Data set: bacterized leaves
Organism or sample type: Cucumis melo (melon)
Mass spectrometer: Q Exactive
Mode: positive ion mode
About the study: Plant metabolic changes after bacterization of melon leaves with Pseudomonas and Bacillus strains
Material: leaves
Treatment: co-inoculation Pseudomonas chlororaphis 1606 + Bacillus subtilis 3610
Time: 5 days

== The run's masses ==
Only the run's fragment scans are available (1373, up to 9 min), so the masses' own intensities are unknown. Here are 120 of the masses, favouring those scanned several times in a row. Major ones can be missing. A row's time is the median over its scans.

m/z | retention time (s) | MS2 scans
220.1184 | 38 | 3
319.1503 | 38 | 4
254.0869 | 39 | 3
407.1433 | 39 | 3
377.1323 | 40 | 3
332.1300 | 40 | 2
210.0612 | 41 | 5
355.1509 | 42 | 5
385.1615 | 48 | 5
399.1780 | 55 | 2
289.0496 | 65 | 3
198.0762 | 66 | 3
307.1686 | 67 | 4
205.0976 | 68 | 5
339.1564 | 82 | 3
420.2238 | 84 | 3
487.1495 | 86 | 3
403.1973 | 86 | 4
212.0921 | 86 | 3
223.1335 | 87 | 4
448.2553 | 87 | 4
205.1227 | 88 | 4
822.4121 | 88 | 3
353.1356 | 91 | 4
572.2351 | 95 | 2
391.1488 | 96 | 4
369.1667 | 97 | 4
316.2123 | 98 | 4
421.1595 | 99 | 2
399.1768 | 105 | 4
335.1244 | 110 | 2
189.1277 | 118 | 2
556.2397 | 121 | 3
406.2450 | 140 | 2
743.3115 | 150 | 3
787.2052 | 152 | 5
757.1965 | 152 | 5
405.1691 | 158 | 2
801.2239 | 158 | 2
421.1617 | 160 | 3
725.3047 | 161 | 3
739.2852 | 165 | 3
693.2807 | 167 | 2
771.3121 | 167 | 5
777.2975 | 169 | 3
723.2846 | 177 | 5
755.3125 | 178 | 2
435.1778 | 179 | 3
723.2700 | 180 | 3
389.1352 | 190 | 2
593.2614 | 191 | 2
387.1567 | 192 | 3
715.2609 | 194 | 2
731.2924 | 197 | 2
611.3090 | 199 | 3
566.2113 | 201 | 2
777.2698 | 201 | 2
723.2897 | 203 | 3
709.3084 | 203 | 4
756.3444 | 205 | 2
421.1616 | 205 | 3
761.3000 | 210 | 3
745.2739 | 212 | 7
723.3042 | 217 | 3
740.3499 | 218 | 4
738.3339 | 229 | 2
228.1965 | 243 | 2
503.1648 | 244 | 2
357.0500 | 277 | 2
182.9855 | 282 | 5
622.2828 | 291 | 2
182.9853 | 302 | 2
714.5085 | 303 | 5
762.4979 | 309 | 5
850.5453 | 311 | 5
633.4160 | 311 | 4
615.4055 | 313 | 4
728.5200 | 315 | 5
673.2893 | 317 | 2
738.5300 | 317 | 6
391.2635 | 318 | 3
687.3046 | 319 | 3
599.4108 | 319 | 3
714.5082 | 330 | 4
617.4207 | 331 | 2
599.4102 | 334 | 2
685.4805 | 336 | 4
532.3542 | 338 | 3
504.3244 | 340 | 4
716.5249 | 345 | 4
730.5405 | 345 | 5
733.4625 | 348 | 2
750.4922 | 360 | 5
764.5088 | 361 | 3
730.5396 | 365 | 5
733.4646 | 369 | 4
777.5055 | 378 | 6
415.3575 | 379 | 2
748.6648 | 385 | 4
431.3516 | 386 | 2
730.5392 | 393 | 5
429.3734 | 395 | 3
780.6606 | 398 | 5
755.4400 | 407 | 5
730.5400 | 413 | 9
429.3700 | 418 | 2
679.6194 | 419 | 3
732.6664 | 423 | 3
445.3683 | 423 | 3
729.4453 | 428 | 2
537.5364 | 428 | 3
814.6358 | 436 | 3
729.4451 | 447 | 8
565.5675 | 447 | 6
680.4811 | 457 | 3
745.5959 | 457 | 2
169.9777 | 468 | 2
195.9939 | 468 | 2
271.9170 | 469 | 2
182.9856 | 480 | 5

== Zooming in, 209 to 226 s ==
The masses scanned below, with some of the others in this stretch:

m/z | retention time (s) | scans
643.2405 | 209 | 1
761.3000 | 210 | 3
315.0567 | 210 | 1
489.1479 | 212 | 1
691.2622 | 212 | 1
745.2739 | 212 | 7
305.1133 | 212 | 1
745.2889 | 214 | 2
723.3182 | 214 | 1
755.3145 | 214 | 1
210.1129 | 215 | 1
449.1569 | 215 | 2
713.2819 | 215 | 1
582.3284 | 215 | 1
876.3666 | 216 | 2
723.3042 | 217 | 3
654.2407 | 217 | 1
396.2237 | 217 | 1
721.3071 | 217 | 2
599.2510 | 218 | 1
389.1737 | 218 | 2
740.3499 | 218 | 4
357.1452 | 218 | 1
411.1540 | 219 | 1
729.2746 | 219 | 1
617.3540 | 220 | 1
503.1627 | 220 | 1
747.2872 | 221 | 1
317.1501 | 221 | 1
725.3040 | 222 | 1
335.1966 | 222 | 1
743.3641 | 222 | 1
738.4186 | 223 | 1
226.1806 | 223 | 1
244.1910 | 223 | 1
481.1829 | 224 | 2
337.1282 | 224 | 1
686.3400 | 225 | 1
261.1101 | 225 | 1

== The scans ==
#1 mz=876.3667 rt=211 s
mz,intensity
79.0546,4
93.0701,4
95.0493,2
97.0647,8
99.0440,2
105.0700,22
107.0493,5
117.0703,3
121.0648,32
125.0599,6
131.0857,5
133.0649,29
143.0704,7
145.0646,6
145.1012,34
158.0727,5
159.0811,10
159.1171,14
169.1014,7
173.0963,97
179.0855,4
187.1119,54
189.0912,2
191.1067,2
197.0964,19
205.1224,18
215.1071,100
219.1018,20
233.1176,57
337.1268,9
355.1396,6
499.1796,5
By mass alone: 169.1014 C13H13+, 159.1171 C12H15+, 145.1012 C11H13+, 143.0704 C7H11O3+, 131.0857 C10H11+, 125.0599 C7H9O2+, 121.0648 C8H9O+, 107.0493 C7H7O+, 105.0700 C8H9+, 97.0647 C6H9O+.

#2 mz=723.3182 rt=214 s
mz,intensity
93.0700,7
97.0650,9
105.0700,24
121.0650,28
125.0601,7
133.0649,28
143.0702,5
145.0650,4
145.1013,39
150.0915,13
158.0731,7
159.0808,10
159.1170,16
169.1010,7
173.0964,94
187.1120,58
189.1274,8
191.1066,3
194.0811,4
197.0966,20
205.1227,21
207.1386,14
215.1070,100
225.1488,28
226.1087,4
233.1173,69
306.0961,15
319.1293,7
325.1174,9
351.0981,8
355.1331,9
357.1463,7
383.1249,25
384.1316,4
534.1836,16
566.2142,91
By mass alone: 169.1010 C13H13+, 159.1170 C12H15+, 150.0915 C9H12NO+, 145.1013 C11H13+, 125.0601 C7H9O2+, 121.0650 C8H9O+, 105.0700 C8H9+, 97.0650 C6H9O+, 93.0700 C7H9+.

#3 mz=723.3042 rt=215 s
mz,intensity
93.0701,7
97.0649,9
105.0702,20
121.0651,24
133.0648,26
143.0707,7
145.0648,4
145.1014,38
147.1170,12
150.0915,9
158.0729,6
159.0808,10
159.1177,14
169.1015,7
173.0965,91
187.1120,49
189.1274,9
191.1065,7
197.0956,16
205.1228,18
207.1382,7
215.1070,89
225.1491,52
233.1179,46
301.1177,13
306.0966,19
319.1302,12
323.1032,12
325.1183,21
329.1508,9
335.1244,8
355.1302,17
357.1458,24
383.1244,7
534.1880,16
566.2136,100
By mass alone: 169.1015 C13H13+, 159.1177 C12H15+, 150.0915 C9H12NO+, 147.1170 C11H15+, 145.1014 C11H13+, 143.0707 C7H11O3+, 121.0651 C8H9O+, 105.0702 C8H9+, 97.0649 C6H9O+, 93.0701 C7H9+.

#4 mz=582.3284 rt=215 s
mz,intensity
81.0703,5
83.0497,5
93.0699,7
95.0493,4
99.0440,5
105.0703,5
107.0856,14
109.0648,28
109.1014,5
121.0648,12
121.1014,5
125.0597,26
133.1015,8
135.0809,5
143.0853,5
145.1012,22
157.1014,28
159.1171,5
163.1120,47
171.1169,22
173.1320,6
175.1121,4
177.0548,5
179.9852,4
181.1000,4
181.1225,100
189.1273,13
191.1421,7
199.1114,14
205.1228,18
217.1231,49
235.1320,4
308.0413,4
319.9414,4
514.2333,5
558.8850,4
Formula candidates: C30H48NO10+, score 0.80. If C30H48NO10+: assigned product ions: 308.0413 C13H10NO8+, 217.1231 C14H17O2+, 205.1228 C13H17O2+, 199.1114 C14H15O+, 189.1273 C13H17O+, 181.1225 C11H17O2+, 177.0548 C10H9O3+, 173.1320 C13H17+, 171.1169 C13H15+, 163.1120 C11H15O+, 159.1171 C12H15+, 157.1014 C12H13+, 145.1012 C11H13+, 143.0853 C11H11+, 135.0809 C9H11O+, 133.1015 C10H13+, 125.0597 C7H9O2+, 121.1014 C9H13+, 121.0648 C8H9O+, 109.1014 C8H13+, 109.0648 C7H9O+, 107.0856 C8H11+, 105.0703 C8H9+, 99.0440 C5H7O2+, 95.0493 C6H7O+, 93.0699 C7H9+, 83.0497 C5H7O+, 81.0703 C6H9+.

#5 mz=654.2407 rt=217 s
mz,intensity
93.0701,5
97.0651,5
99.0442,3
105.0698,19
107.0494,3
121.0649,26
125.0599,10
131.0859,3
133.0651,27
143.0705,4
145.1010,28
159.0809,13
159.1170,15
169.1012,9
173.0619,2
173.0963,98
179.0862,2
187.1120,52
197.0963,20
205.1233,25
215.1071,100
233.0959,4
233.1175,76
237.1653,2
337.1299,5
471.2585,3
Formula candidates: C30H40NO15+, score 0.81. Top candidate: [M+NH4]+ of C30H36O15. If C30H40NO15+: fragment formulas: 337.1299 C17H21O7+, 233.1175 C14H17O3+, 215.1071 C14H15O2+, 205.1233 C13H17O2+, 197.0963 C14H13O+, 187.1120 C13H15O+, 173.0963 C12H13O+, 169.1012 C13H13+, 159.1170 C12H15+, 159.0809 C11H11O+, 145.1010 C11H13+, 133.0651 C9H9O+, 125.0599 C7H9O2+, 121.0649 C8H9O+, 105.0698 C8H9+, 97.0651 C6H9O+, 93.0701 C7H9+.

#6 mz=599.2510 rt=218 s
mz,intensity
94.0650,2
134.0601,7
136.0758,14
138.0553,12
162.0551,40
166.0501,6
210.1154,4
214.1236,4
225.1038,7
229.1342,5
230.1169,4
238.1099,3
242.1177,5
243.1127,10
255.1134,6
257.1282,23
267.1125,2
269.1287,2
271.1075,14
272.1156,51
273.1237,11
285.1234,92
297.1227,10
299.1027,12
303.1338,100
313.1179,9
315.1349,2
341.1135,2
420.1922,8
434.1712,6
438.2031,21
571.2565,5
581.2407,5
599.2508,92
C33H35N4O7+; most likely C33H34N4O7 as [M+H]+. No structure assigned. Estimated probability 0.86. Class: Tetrapyrroles and derivatives.
Annotated peaks: 599.2508 C33H35N4O7+ precursor | 581.2407 C33H33N4O6+ loss of H2O | 571.2565 C32H35N4O6+ loss of CO | 438.2031 C24H28N3O5+ | 434.1712 C24H24N3O5+ | 420.1922 C24H26N3O4+ | 313.1179 C17H17N2O4+ | 303.1338 C16H19N2O4+ | 299.1027 C16H15N2O4+ | 297.1227 C17H17N2O3+ | 285.1234 C16H17N2O3+ | 273.1237 C15H17N2O3+ | 272.1156 C15H16N2O3+• | 271.1075 C15H15N2O3+ | 257.1282 C15H17N2O2+ | 255.1134 C15H15N2O2+ | 243.1127 C14H15N2O2+ | 242.1177 C15H16NO2+ | 229.1342 C14H17N2O+ | 166.0501 C8H8NO3+ | 162.0551 C9H8NO2+ | 138.0553 C7H8NO2+ | 136.0758 C8H10NO+ | 134.0601 C8H8NO+
Chance of each structure for C33H34N4O7 [M+H]+: C=CC1=C(C)C(=Cc2[nH]c(C=C3N=C(C=C4NC(=O)C(C)=C4C4CO4)C(C)=C3CCC(=O)O)c(CCC(=O)O)c2C)NC1=O (in silico) (0.06) | C=CC1=C(C)C(=Cc2[nH]c(C(=O)c3[nH]c(C=C4NC(=O)C(C)=C4CCC(=O)O)c(CCC(=O)O)c3C)c(C)c2C=C)NC1=O (0.03) | C=CC1=C(C)C(=Cc2[nH]c(C(=O)c3[nH]c(C=C4NC(=O)C(C)=C4C=C)c(C)c3CCC(=O)O)c(CCC(=O)O)c2C)NC1=O (0.03) | something else (0.88)

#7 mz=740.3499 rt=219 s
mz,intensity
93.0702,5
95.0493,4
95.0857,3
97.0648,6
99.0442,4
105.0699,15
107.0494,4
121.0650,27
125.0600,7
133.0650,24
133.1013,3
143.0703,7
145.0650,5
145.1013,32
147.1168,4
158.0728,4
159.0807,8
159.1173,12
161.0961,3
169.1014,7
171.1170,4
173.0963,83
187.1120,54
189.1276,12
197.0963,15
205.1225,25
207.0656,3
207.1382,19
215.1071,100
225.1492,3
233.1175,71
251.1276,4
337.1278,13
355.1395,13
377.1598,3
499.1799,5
Best ion formula, uncertain: C36H54NO15+. Estimated probability 0.64.
Annotated peaks: 499.1799 C23H31O12+ | 355.1395 C17H23O8+ | 337.1278 C17H21O7+ | 233.1175 C14H17O3+ | 215.1071 C14H15O2+ | 207.1382 C13H19O2+ | 205.1225 C13H17O2+ | 197.0963 C14H13O+ | 189.1276 C13H17O+ | 187.1120 C13H15O+ | 173.0963 C12H13O+ | 169.1014 C13H13+ | 159.1173 C12H15+ | 159.0807 C11H11O+ | 147.1168 C11H15+ | 145.1013 C11H13+ | 145.0650 C10H9O+ | 143.0703 C7H11O3+ | 133.0650 C9H9O+ | 125.0600 C7H9O2+ | 121.0650 C8H9O+ | 107.0494 C7H7O+ | 105.0699 C8H9+ | 97.0648 C6H9O+ | 93.0702 C7H9+

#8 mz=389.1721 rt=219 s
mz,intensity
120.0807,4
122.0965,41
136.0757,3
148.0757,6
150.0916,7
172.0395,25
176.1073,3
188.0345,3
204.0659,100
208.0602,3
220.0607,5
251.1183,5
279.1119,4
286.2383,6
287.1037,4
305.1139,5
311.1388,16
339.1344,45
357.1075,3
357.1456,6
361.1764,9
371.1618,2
Best ion formula, uncertain: C20H25N2O6+. Estimated probability 0.65.
Annotated peaks: 361.1764 C19H25N2O5+ loss of CO | 357.1456 C19H21N2O5+ loss of CH4O | 339.1344 C19H19N2O4+ | 311.1388 C18H19N2O3+ loss of C2H6O3 | 305.1139 C15H17N2O5+ loss of C5H8O | 251.1183 C16H15N2O+ | 220.0607 C11H10NO4+ | 204.0659 C11H10NO3+ | 172.0395 C10H6NO2+ | 150.0916 C9H12NO+ | 148.0757 C9H10NO+ | 122.0965 C8H12N+ | 120.0807 C8H10N+

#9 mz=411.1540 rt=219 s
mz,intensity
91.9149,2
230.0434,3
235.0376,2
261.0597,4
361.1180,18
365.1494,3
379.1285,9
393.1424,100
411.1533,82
Likely metal adduct ion. Estimated probability 0.71.

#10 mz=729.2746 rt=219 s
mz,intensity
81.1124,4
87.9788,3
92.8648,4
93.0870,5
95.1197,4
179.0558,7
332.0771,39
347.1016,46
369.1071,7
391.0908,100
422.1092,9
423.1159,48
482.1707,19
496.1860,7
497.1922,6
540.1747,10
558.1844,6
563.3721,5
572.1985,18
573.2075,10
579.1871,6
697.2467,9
Formula candidates: C32H45N2O17+, score 0.09.

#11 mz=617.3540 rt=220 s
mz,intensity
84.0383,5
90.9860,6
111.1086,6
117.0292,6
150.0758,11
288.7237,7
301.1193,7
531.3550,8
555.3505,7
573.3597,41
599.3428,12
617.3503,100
Best ion formula, uncertain: C29H54NaO12+. Estimated probability 0.77.
Annotated peaks: 617.3503 C29H54NaO12+ precursor | 599.3428 C29H52NaO11+ loss of H2O | 573.3597 C28H54NaO10+ loss of CO2 | 555.3505 C28H52NaO9+ loss of CH2O3 | 531.3550 C28H51O9+ loss of CH3NaO3

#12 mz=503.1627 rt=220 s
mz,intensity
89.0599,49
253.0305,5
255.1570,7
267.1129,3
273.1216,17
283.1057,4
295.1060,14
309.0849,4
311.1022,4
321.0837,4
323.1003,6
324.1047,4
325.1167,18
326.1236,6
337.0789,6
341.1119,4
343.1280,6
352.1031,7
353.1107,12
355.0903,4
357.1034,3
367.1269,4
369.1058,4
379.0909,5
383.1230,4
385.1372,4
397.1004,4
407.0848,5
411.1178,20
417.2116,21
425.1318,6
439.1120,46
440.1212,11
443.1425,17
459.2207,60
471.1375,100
Mass differences fit CH4O to 471.1375, C2H4O2 to 443.1425. By mass alone: 89.0599 C4H9O2+. Often a marker: 89.0599 (polyethylene glycol unit); isomers are possible.

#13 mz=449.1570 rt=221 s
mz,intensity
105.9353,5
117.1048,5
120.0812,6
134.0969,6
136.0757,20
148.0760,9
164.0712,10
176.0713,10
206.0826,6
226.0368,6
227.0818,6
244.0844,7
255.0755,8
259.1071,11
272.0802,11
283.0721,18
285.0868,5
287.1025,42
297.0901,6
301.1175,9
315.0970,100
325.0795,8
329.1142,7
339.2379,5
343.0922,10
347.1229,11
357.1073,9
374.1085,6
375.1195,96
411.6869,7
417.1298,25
Mass differences fit CH4O to 417.1298, C6H10O5 to 287.1025. By mass alone: 136.0757 C8H10NO+, 134.0969 C9H12N+, 120.0812 C8H10N+. Often a marker: 136.0757 (tyrosine immonium); isomers are possible. Formula candidates: C21H25N2O9+, score 0.45; C22H29N2O4S2+, score 0.22.

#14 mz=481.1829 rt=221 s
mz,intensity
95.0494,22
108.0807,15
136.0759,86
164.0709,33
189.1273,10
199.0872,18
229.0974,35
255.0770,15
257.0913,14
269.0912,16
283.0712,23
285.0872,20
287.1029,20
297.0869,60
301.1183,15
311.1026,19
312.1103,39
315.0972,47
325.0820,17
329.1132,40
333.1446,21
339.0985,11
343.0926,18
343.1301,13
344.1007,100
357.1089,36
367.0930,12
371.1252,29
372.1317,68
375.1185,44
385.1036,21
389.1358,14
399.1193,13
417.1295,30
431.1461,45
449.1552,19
Mass differences fit CH4O to 449.1552, C6H12O6 to 301.1183. By mass alone: 136.0759 C8H10NO+, 108.0807 C7H10N+, 95.0494 C6H7O+. Often a marker: 136.0759 (tyrosine immonium); isomers are possible.

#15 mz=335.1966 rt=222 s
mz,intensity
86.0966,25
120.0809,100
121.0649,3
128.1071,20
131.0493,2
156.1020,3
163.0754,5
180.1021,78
Tentatively COC(=O)C(Cc1ccccc1)NC(=O)C(CC(C)C)NC(C)=O or a related isomer (C18H26N2O4, [M+H]+). Estimated probability 0.63. Class: Carboxylic acids and derivatives.
Annotated peaks: 180.1021 C10H14NO2+ | 163.0754 C10H11O2+ | 128.1071 C7H14NO+ | 120.0809 C8H10N+ | 86.0966 C5H12N+

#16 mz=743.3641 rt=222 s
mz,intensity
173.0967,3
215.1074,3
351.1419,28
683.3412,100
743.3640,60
Tentatively Cucurbitacin B 2-O-beta-D-glucoside, CC(=O)OC(C)(C)C=CC(=O)C(C)(O)C1C(O)CC2(C)C3CC=C4C(CC(OC5OC(CO)C(O)C(O)C5O)C(=O)C4(C)C)C3(C)C(=O)CC12C or a related isomer (C38H56O13, [M+Na]+). Estimated probability 0.58. Class: Steroids and steroid derivatives.
Annotated peaks: 743.3640 C38H56NaO13+ precursor | 683.3412 C36H52NaO11+ loss of C2H4O2 | 351.1419 C16H24NaO7+

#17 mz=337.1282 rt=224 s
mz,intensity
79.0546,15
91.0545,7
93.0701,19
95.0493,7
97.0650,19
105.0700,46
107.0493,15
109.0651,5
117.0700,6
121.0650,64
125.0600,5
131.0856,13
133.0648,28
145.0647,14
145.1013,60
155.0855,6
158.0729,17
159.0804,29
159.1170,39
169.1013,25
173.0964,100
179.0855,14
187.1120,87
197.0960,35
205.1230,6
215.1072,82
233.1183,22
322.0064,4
C17H21O7+; most likely C17H20O7 as [M+H]+. No structure assigned. Estimated probability 0.81.
Annotated peaks: 233.1183 C14H17O3+ | 215.1072 C14H15O2+ | 205.1230 C13H17O2+ | 197.0960 C14H13O+ | 187.1120 C13H15O+ | 179.0855 C14H11+ | 173.0964 C12H13O+ | 169.1013 C13H13+ | 159.1170 C12H15+ | 159.0804 C11H11O+ | 158.0729 C11H10O+• | 155.0855 C12H11+ | 145.1013 C11H13+ | 145.0647 C10H9O+ | 133.0648 C9H9O+ | 131.0856 C10H11+ | 125.0600 C7H9O2+ | 121.0650 C8H9O+ | 117.0700 C9H9+ | 109.0651 C7H9O+ | 107.0493 C7H7O+ | 105.0700 C8H9+ | 97.0650 C6H9O+ | 95.0493 C6H7O+ | 93.0701 C7H9+ | 91.0545 C7H7+ | 79.0546 C6H7+

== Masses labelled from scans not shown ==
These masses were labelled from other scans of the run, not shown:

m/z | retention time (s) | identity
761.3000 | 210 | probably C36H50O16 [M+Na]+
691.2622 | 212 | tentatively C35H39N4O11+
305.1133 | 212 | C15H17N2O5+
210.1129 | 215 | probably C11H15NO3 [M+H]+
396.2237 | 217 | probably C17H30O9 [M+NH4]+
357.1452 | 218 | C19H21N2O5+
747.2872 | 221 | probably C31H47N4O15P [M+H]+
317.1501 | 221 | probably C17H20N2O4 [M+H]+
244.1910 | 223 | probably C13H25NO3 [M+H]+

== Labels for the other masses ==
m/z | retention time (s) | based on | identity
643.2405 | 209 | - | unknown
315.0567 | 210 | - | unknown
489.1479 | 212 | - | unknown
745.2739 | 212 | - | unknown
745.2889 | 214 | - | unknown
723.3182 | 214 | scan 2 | unknown
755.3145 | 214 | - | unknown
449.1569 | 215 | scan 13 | unknown
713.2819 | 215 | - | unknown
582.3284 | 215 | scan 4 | unknown
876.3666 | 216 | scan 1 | unknown
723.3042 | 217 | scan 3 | unknown
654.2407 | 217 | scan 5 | unknown
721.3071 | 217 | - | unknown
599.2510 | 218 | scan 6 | probably C33H34N4O7 [M+H]+
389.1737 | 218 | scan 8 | tentatively C20H25N2O6+
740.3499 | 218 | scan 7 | tentatively C36H54NO15+
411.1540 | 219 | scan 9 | probably a metal adduct ion
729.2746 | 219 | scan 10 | unknown
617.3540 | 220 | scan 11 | tentatively C29H54NaO12+
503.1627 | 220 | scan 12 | unknown
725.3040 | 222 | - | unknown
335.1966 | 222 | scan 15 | tentatively COC(=O)C(Cc1ccccc1)NC(=O)C(CC(C)C)NC(C)=O or an isomer, C18H26N2O4 [M+H]+
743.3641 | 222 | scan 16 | tentatively Cucurbitacin B 2-O-beta-D-glucoside or an isomer, C38H56O13 [M+Na]+
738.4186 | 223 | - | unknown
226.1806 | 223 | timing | probably [M+H-H2O]+ of the molecule that gives 244.1910 (C13H25NO3)
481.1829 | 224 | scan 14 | unknown
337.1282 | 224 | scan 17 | probably C17H20O7 [M+H]+
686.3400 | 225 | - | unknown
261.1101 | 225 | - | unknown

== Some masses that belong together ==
- At 223 s, 2 masses probably come from one molecule, C13H25NO3: 244.1910 [M+H]+ and 226.1806 [M+H-H2O]+.